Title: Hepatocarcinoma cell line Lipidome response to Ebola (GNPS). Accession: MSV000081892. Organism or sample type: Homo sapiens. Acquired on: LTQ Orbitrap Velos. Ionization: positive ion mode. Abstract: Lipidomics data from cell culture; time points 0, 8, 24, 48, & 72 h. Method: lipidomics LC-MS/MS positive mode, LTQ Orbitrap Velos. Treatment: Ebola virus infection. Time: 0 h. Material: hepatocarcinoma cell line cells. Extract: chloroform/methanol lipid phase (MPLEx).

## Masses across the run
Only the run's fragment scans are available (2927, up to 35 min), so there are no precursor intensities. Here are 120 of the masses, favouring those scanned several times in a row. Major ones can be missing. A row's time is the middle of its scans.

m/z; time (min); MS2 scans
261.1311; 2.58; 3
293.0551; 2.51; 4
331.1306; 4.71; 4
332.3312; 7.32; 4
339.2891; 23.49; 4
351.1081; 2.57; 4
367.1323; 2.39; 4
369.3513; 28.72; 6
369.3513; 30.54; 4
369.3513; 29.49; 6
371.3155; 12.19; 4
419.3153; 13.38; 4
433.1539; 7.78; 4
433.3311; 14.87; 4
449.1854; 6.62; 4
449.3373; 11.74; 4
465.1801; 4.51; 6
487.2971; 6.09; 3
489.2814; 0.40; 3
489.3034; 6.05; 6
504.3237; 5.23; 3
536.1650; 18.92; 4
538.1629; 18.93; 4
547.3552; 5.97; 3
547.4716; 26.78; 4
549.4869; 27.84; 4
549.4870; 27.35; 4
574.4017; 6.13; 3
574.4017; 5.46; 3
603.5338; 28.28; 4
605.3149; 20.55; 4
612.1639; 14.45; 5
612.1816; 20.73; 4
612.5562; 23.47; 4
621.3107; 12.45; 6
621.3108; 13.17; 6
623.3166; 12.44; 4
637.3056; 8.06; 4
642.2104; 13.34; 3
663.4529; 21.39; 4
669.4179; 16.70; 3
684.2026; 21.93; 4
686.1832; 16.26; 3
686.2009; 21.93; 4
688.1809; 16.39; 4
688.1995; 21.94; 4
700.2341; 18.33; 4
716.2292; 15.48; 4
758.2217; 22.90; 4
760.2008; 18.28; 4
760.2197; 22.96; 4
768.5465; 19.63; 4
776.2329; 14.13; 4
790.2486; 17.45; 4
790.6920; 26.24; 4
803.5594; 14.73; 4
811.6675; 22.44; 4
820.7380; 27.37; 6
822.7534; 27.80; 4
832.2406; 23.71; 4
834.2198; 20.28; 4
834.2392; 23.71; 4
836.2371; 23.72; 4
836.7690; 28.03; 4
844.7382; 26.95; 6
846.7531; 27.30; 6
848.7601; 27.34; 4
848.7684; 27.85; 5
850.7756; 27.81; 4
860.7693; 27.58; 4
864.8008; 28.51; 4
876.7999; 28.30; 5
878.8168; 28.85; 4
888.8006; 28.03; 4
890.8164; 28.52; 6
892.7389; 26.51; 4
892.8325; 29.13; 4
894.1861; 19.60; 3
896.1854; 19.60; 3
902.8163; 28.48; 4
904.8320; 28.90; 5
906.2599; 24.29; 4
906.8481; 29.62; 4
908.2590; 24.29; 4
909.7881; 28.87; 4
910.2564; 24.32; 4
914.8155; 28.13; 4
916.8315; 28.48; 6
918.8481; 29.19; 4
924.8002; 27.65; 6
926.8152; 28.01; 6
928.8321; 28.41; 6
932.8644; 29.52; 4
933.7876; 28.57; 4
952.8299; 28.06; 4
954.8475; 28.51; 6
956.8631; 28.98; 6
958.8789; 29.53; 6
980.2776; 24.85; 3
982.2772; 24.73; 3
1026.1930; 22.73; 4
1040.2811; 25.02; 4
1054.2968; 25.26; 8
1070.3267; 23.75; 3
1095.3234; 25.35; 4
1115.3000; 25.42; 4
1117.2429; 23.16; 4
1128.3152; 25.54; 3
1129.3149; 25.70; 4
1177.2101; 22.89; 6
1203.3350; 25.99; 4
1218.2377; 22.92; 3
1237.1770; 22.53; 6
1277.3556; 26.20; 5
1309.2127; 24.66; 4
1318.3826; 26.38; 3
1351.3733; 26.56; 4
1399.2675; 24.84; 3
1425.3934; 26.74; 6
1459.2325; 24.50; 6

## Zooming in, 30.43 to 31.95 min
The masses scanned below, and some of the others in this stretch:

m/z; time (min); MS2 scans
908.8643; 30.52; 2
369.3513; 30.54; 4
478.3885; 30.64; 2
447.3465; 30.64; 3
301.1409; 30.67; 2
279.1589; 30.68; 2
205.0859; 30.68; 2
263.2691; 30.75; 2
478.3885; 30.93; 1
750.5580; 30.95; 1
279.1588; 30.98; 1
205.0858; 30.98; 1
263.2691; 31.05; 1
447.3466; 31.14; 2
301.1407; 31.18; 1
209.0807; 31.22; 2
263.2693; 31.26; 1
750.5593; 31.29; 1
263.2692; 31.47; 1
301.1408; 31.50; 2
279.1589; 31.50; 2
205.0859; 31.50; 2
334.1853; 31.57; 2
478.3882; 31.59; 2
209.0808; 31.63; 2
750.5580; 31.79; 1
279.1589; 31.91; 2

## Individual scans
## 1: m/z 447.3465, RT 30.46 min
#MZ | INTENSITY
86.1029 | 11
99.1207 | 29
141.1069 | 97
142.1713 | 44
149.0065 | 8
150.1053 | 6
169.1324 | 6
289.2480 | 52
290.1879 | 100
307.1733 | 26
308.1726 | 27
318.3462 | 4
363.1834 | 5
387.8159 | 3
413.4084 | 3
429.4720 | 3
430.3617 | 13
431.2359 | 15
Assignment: Best ion formula, uncertain: C28H47O4+. Some main peaks are unassigned, so the spectrum may be mixed.

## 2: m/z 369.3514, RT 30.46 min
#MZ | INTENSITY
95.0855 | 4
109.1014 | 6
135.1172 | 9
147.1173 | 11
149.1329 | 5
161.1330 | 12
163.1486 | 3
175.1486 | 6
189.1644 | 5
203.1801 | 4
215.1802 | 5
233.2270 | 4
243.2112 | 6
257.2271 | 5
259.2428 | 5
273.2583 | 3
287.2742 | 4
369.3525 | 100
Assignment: The ion is C27H45+. (p = 1.00).
Peak formulas, by exact mass:
95.0855 = C7H11+
109.1014 = C8H13+
135.1172 = C10H15+
147.1173 = C11H15+
149.1329 = C11H17+
161.1330 = C12H17+
163.1486 = C12H19+
175.1486 = C13H19+ (C14H26 lost)
189.1644 = C14H21+ (C13H24 lost)
203.1801 = C15H23+ (C12H22 lost)
215.1802 = C16H23+ (C11H22 lost)
233.2270 = C17H29+ (C10H16 lost)
243.2112 = C18H27+ (C9H18 lost)
257.2271 = C19H29+ (C8H16 lost)
259.2428 = C19H31+ (C8H14 lost)
273.2583 = C20H33+ (C7H12 lost)
287.2742 = C21H35+ (C6H10 lost)
369.3525 = C27H45+ (precursor)

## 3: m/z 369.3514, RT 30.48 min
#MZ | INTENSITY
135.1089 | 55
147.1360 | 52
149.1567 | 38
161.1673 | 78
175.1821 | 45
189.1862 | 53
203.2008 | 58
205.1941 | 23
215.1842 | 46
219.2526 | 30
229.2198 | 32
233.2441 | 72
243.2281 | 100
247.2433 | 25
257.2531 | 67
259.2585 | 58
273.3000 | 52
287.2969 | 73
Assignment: The ion is C27H45+. A better scan would help confirm this. Some main peaks are unassigned, so the spectrum may be mixed.

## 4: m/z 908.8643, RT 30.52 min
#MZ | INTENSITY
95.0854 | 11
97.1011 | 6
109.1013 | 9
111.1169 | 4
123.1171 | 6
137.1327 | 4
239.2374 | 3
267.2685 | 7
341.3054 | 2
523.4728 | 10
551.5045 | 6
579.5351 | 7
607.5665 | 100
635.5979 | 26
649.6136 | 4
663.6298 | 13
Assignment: [M+NH4]+ of TG 54:0, C57H110O6 (rule-based lipid annotation).
Peak formulas, by exact mass:
95.0854 = C7H11+
97.1011 = C7H13+
109.1013 = C8H13+
111.1169 = C8H15+
123.1171 = C9H15+
267.2685 = C18H35O+
523.4728 = C33H63O4+
551.5045 = C35H67O4+
579.5351 = C37H71O4+
607.5665 = C39H75O4+
635.5979 = C41H79O4+
649.6136 = C42H81O4+
663.6298 = C43H83O4+

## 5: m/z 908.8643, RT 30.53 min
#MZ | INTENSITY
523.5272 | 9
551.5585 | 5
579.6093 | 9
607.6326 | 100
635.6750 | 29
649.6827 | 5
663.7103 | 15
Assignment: Best ion formula, uncertain: C57H114NO6+. Some main peaks are unassigned, so the spectrum may be mixed.

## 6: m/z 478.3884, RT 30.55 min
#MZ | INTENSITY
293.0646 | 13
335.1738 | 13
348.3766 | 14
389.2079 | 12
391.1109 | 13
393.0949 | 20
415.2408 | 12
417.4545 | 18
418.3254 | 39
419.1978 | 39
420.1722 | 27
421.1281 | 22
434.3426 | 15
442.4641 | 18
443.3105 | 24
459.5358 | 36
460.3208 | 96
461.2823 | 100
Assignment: Best ion formula, uncertain: C29H52NO4+. A better scan would help confirm this. Some main peaks are unassigned, so the spectrum may be mixed.

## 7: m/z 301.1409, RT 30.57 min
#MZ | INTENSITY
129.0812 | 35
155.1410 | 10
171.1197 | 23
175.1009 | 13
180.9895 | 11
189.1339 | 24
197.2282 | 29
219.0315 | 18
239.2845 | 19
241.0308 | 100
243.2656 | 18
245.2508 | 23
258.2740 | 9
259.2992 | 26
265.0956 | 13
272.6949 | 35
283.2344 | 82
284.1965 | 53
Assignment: Best ion formula, uncertain: C16H22NaO4+. A better scan would help confirm this. Some main peaks are unassigned, so the spectrum may be mixed.

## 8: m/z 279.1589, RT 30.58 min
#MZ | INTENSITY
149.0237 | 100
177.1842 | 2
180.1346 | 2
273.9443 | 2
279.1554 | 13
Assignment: Ion C16H23O4+, likely [M+H]+ of C16H22O4; structure open. (p = 0.87). Likely class: Benzene and substituted derivatives.
Ranked candidates for C16H22O4 [M+H]+:
Dibutyl phthalate, CCCCOC(=O)c1ccccc1C(=O)OCCCC, p=0.32
Diisobutyl phthalate, CC(C)COC(=O)c1ccccc1C(=O)OCC(C)C, p=0.10
Octyl hydrogen phthalate, CCCCCCCCOC(=O)c1ccccc1C(=O)O, p=0.07
other, p=0.51
Peak formulas, by exact mass:
149.0237 = C8H5O3+ (C8H18O lost)

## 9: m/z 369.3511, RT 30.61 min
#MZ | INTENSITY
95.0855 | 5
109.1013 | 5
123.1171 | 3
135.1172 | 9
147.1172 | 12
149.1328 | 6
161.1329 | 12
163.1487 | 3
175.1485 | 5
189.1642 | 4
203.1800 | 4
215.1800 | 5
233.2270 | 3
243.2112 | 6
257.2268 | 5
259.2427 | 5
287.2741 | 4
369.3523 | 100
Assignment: The ion is C27H45+. (p = 1.00).
Peak formulas, by exact mass:
95.0855 = C7H11+
109.1013 = C8H13+
123.1171 = C9H15+
135.1172 = C10H15+
147.1172 = C11H15+
149.1328 = C11H17+
161.1329 = C12H17+
163.1487 = C12H19+
175.1485 = C13H19+ (C14H26 lost)
189.1642 = C14H21+ (C13H24 lost)
203.1800 = C15H23+ (C12H22 lost)
215.1800 = C16H23+ (C11H22 lost)
233.2270 = C17H29+ (C10H16 lost)
243.2112 = C18H27+ (C9H18 lost)
257.2268 = C19H29+ (C8H16 lost)
259.2427 = C19H31+ (C8H14 lost)
287.2741 = C21H35+ (C6H10 lost)
369.3523 = C27H45+ (precursor)

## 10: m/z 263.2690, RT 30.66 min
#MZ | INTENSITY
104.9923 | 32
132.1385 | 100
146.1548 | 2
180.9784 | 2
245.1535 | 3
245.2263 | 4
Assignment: Best ion formula, uncertain: C14H35N2O2+. (p = 0.74).
Peak formulas, by exact mass:
132.1385 = C7H18NO+ (C7H17NO lost)

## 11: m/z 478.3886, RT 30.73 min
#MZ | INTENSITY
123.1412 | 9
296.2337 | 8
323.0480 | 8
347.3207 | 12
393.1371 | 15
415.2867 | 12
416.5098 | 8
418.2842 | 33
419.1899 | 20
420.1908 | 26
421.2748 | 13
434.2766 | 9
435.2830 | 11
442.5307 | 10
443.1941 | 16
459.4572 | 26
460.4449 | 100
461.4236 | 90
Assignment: Best ion formula, uncertain: C29H52NO4+. Some main peaks are unassigned, so the spectrum may be mixed.

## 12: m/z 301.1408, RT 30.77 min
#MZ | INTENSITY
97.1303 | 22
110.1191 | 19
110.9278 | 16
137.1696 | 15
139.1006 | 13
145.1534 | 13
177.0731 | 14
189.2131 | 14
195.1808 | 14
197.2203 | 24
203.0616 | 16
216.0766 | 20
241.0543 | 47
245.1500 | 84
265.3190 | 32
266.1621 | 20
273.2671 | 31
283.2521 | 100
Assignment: Best ion formula, uncertain: C16H22NaO4+. A better scan would help confirm this. Some main peaks are unassigned, so the spectrum may be mixed.

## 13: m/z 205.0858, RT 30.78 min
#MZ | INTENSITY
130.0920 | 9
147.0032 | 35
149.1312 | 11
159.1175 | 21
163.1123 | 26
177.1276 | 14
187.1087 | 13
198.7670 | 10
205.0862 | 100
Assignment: Best ion formula, uncertain: C12H13O3+. A better scan would help confirm this.

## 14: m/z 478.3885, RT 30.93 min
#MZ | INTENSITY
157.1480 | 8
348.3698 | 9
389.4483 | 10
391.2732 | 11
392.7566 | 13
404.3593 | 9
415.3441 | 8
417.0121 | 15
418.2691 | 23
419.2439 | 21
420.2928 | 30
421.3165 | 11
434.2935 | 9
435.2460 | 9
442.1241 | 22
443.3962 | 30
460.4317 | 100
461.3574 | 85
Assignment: Best ion formula, uncertain: C29H52NO4+. Some main peaks are unassigned, so the spectrum may be mixed.

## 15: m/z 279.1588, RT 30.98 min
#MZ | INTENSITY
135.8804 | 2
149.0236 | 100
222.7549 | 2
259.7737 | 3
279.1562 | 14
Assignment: Ion C16H23O4+, likely [M+H]+ of C16H22O4; structure open. (p = 0.78).
Ranked candidates for C16H22O4 [M+H]+:
Dibutyl phthalate, CCCCOC(=O)c1ccccc1C(=O)OCCCC, p=0.27
Diisobutyl phthalate, CC(C)COC(=O)c1ccccc1C(=O)OCC(C)C, p=0.07
Octyl hydrogen phthalate, CCCCCCCCOC(=O)c1ccccc1C(=O)O, p=0.07
other, p=0.59
Peak formulas, by exact mass:
149.0236 = C8H5O3+ (C8H18O lost)
279.1562 = C16H23O4+ (precursor)

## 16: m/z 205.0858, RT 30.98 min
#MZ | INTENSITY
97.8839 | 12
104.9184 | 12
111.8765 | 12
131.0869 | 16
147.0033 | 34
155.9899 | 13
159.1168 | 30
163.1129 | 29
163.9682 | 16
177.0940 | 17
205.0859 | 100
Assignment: Best ion formula, uncertain: C12H13O3+. A better scan would help confirm this.

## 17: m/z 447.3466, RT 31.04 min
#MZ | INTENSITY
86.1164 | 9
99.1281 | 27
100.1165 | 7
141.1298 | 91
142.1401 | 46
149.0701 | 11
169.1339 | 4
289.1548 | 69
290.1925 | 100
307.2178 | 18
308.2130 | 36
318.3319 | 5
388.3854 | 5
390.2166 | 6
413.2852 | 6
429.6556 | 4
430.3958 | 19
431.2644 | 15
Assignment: The ion is C28H47O4+. A better scan would help confirm this. Some main peaks are unassigned, so the spectrum may be mixed.

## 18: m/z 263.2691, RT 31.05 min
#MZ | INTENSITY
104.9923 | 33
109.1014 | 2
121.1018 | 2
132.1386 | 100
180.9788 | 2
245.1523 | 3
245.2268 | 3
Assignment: Best ion formula, uncertain: C14H35N2O2+. (p = 0.74).
Peak formulas, by exact mass:
132.1386 = C7H18NO+ (C7H17NO lost)

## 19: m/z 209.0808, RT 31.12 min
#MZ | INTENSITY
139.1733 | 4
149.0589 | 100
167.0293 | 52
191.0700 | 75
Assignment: Ion C11H13O4+, likely [M+H]+ of C11H12O4; structure open.

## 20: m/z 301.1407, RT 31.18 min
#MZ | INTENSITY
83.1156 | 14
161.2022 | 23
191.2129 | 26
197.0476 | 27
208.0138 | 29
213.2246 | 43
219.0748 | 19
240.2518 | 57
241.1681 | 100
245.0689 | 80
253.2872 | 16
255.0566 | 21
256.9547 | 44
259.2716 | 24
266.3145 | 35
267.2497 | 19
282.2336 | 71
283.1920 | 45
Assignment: Best ion formula, uncertain: C16H22NaO4+. A better scan would help confirm this. Some main peaks are unassigned, so the spectrum may be mixed.

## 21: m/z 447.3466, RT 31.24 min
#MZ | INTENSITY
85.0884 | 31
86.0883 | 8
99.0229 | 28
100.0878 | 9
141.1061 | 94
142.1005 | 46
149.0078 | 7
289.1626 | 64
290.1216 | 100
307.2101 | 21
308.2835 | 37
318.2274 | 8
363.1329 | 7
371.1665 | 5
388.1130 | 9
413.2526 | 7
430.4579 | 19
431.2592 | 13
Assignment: Best ion formula, uncertain: C28H47O4+. A better scan would help confirm this. Some main peaks are unassigned, so the spectrum may be mixed.

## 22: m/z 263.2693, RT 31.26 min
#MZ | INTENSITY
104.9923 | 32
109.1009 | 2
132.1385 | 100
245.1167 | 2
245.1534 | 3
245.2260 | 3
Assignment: Best ion formula, uncertain: C14H35N2O2+. (p = 0.74).
Peak formulas, by exact mass:
132.1385 = C7H18NO+ (C7H17NO lost)

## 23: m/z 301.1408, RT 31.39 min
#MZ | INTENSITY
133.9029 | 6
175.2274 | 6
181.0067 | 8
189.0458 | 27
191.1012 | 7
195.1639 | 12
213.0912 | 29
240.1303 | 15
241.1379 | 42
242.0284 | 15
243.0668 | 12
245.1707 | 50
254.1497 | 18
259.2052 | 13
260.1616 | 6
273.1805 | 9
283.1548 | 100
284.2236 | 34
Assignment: Best ion formula, uncertain: C16H22NaO4+. A better scan would help confirm this.

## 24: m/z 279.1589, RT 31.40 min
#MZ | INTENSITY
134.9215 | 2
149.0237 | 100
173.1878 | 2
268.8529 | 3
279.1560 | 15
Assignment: Ion C16H23O4+, likely [M+H]+ of C16H22O4; structure open. (p = 0.78).
Ranked candidates for C16H22O4 [M+H]+:
Dibutyl phthalate, CCCCOC(=O)c1ccccc1C(=O)OCCCC, p=0.27
Diisobutyl phthalate, CC(C)COC(=O)c1ccccc1C(=O)OCC(C)C, p=0.07
Octyl hydrogen phthalate, CCCCCCCCOC(=O)c1ccccc1C(=O)O, p=0.07
other, p=0.59
Peak formulas, by exact mass:
149.0237 = C8H5O3+ (C8H18O lost)

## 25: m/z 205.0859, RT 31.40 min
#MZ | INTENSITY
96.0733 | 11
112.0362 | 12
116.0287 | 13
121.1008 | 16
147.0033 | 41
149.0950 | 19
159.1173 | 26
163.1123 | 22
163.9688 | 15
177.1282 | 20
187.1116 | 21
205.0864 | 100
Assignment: Best ion formula, uncertain: C12H13O3+. A better scan would help confirm this.

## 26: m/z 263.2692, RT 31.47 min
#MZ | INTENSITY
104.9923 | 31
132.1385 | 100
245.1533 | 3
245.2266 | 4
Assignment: Best ion formula, uncertain: C14H35N2O2+. (p = 0.74).
Peak formulas, by exact mass:
132.1385 = C7H18NO+ (C7H17NO lost)

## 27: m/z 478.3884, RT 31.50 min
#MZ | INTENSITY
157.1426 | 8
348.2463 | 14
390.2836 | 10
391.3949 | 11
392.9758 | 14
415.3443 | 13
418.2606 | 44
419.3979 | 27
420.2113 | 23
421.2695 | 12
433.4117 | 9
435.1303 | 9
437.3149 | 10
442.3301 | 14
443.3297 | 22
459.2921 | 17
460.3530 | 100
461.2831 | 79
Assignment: Best ion formula, uncertain: C29H52NO4+. Some main peaks are unassigned, so the spectrum may be mixed.

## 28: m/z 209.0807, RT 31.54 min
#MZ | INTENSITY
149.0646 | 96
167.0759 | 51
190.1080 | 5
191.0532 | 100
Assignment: Best ion formula, uncertain: C11H13O4+. Some main peaks are unassigned, so the spectrum may be mixed.

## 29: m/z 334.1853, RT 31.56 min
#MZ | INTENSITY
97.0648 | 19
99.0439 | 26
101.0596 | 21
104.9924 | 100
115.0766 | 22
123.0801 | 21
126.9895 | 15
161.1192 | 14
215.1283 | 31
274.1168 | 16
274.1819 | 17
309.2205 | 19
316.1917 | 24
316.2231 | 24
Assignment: Low-mass fragments fit 101.0596 C5H9O2+, 99.0439 C5H7O2+, 97.0648 C6H9O+.

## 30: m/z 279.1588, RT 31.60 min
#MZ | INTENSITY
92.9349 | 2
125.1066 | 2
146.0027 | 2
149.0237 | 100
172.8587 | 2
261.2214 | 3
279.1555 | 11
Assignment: Ion C16H23O4+, likely [M+H]+ of C16H22O4; structure open. (p = 0.79).
Ranked candidates for C16H22O4 [M+H]+:
Dibutyl phthalate, CCCCOC(=O)c1ccccc1C(=O)OCCCC, p=0.29
Diisobutyl phthalate, CC(C)COC(=O)c1ccccc1C(=O)OCC(C)C, p=0.08
Octyl hydrogen phthalate, CCCCCCCCOC(=O)c1ccccc1C(=O)O, p=0.07
2-Methyl butyl propyl phthalate, CCCOC(=O)c1ccccc1C(=O)OCC(C)CC, p=0.03
other, p=0.53
Peak formulas, by exact mass:
149.0237 = C8H5O3+ (C8H18O lost)

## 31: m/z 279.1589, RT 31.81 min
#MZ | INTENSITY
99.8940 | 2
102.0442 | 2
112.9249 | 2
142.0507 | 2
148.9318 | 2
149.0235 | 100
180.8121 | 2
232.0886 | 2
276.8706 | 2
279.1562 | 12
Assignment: Ion C16H23O4+, likely [M+H]+ of C16H22O4; structure open. (p = 0.95).
Ranked candidates for C16H22O4 [M+H]+:
Diisobutyl phthalate, CC(C)COC(=O)c1ccccc1C(=O)OCC(C)C, p=0.29
Dibutyl phthalate, CCCCOC(=O)c1ccccc1C(=O)OCCCC, p=0.08
Octyl hydrogen phthalate, CCCCCCCCOC(=O)c1ccccc1C(=O)O, p=0.07
MEHP, CCCCC(CC)COC(=O)c1ccccc1C(=O)O, p=0.06
2-Methyl butyl propyl phthalate, CCCOC(=O)c1ccccc1C(=O)OCC(C)CC, p=0.03
other, p=0.47
Peak formulas, by exact mass:
149.0235 = C8H5O3+ (C8H18O lost)
279.1562 = C16H23O4+ (precursor)

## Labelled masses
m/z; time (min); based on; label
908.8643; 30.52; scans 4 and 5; TG 54:0, C57H110O6 [M+NH4]+
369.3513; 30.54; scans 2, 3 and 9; C27H45+
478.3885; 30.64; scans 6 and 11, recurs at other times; tentatively C29H52NO4+ (the spectrum may be mixed) (perhaps background, or a peak's tail)
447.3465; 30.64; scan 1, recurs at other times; tentatively C28H47O4+ (the spectrum may be mixed) (perhaps background, or a peak's tail)
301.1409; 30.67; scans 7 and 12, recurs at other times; tentatively C16H22NaO4+ (the spectrum may be mixed) (perhaps background, or a peak's tail)
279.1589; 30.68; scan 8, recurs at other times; probably C16H22O4 [M+H]+ (perhaps background, or a peak's tail)
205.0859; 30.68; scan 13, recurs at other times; tentatively C12H13O3+ (perhaps background, or a peak's tail)
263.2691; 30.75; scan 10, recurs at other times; tentatively C14H35N2O2+ (perhaps background, or a peak's tail)
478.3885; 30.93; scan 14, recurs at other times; tentatively C29H52NO4+ (the spectrum may be mixed) (perhaps background, or a peak's tail)
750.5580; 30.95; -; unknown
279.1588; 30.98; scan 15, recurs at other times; probably C16H22O4 [M+H]+ (perhaps background, or a peak's tail)
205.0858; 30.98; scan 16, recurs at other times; tentatively C12H13O3+ (perhaps background, or a peak's tail)
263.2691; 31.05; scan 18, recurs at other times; tentatively C14H35N2O2+ (perhaps background, or a peak's tail)
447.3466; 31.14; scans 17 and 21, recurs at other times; probably C28H47O4+ (the spectrum may be mixed) (perhaps background, or a peak's tail)
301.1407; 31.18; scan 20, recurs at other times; tentatively C16H22NaO4+ (the spectrum may be mixed) (perhaps background, or a peak's tail)
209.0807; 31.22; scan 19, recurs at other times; probably C11H12O4 [M+H]+ (perhaps background, or a peak's tail)
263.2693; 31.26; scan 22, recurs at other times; tentatively C14H35N2O2+ (perhaps background, or a peak's tail)
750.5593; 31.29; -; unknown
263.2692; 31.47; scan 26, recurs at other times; tentatively C14H35N2O2+ (perhaps background, or a peak's tail)
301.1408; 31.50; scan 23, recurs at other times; tentatively C16H22NaO4+ (perhaps background, or a peak's tail)
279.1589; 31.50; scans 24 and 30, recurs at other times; probably C16H22O4 [M+H]+ (perhaps background, or a peak's tail)
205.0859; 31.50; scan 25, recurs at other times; tentatively C12H13O3+ (perhaps background, or a peak's tail)
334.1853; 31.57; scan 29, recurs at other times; unknown (perhaps background, or a peak's tail)
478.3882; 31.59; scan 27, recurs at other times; tentatively C29H52NO4+ (the spectrum may be mixed) (perhaps background, or a peak's tail)
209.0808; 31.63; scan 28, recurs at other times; tentatively C11H13O4+ (the spectrum may be mixed) (perhaps background, or a peak's tail)
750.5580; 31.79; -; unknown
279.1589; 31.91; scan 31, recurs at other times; probably C16H22O4 [M+H]+ (perhaps background, or a peak's tail)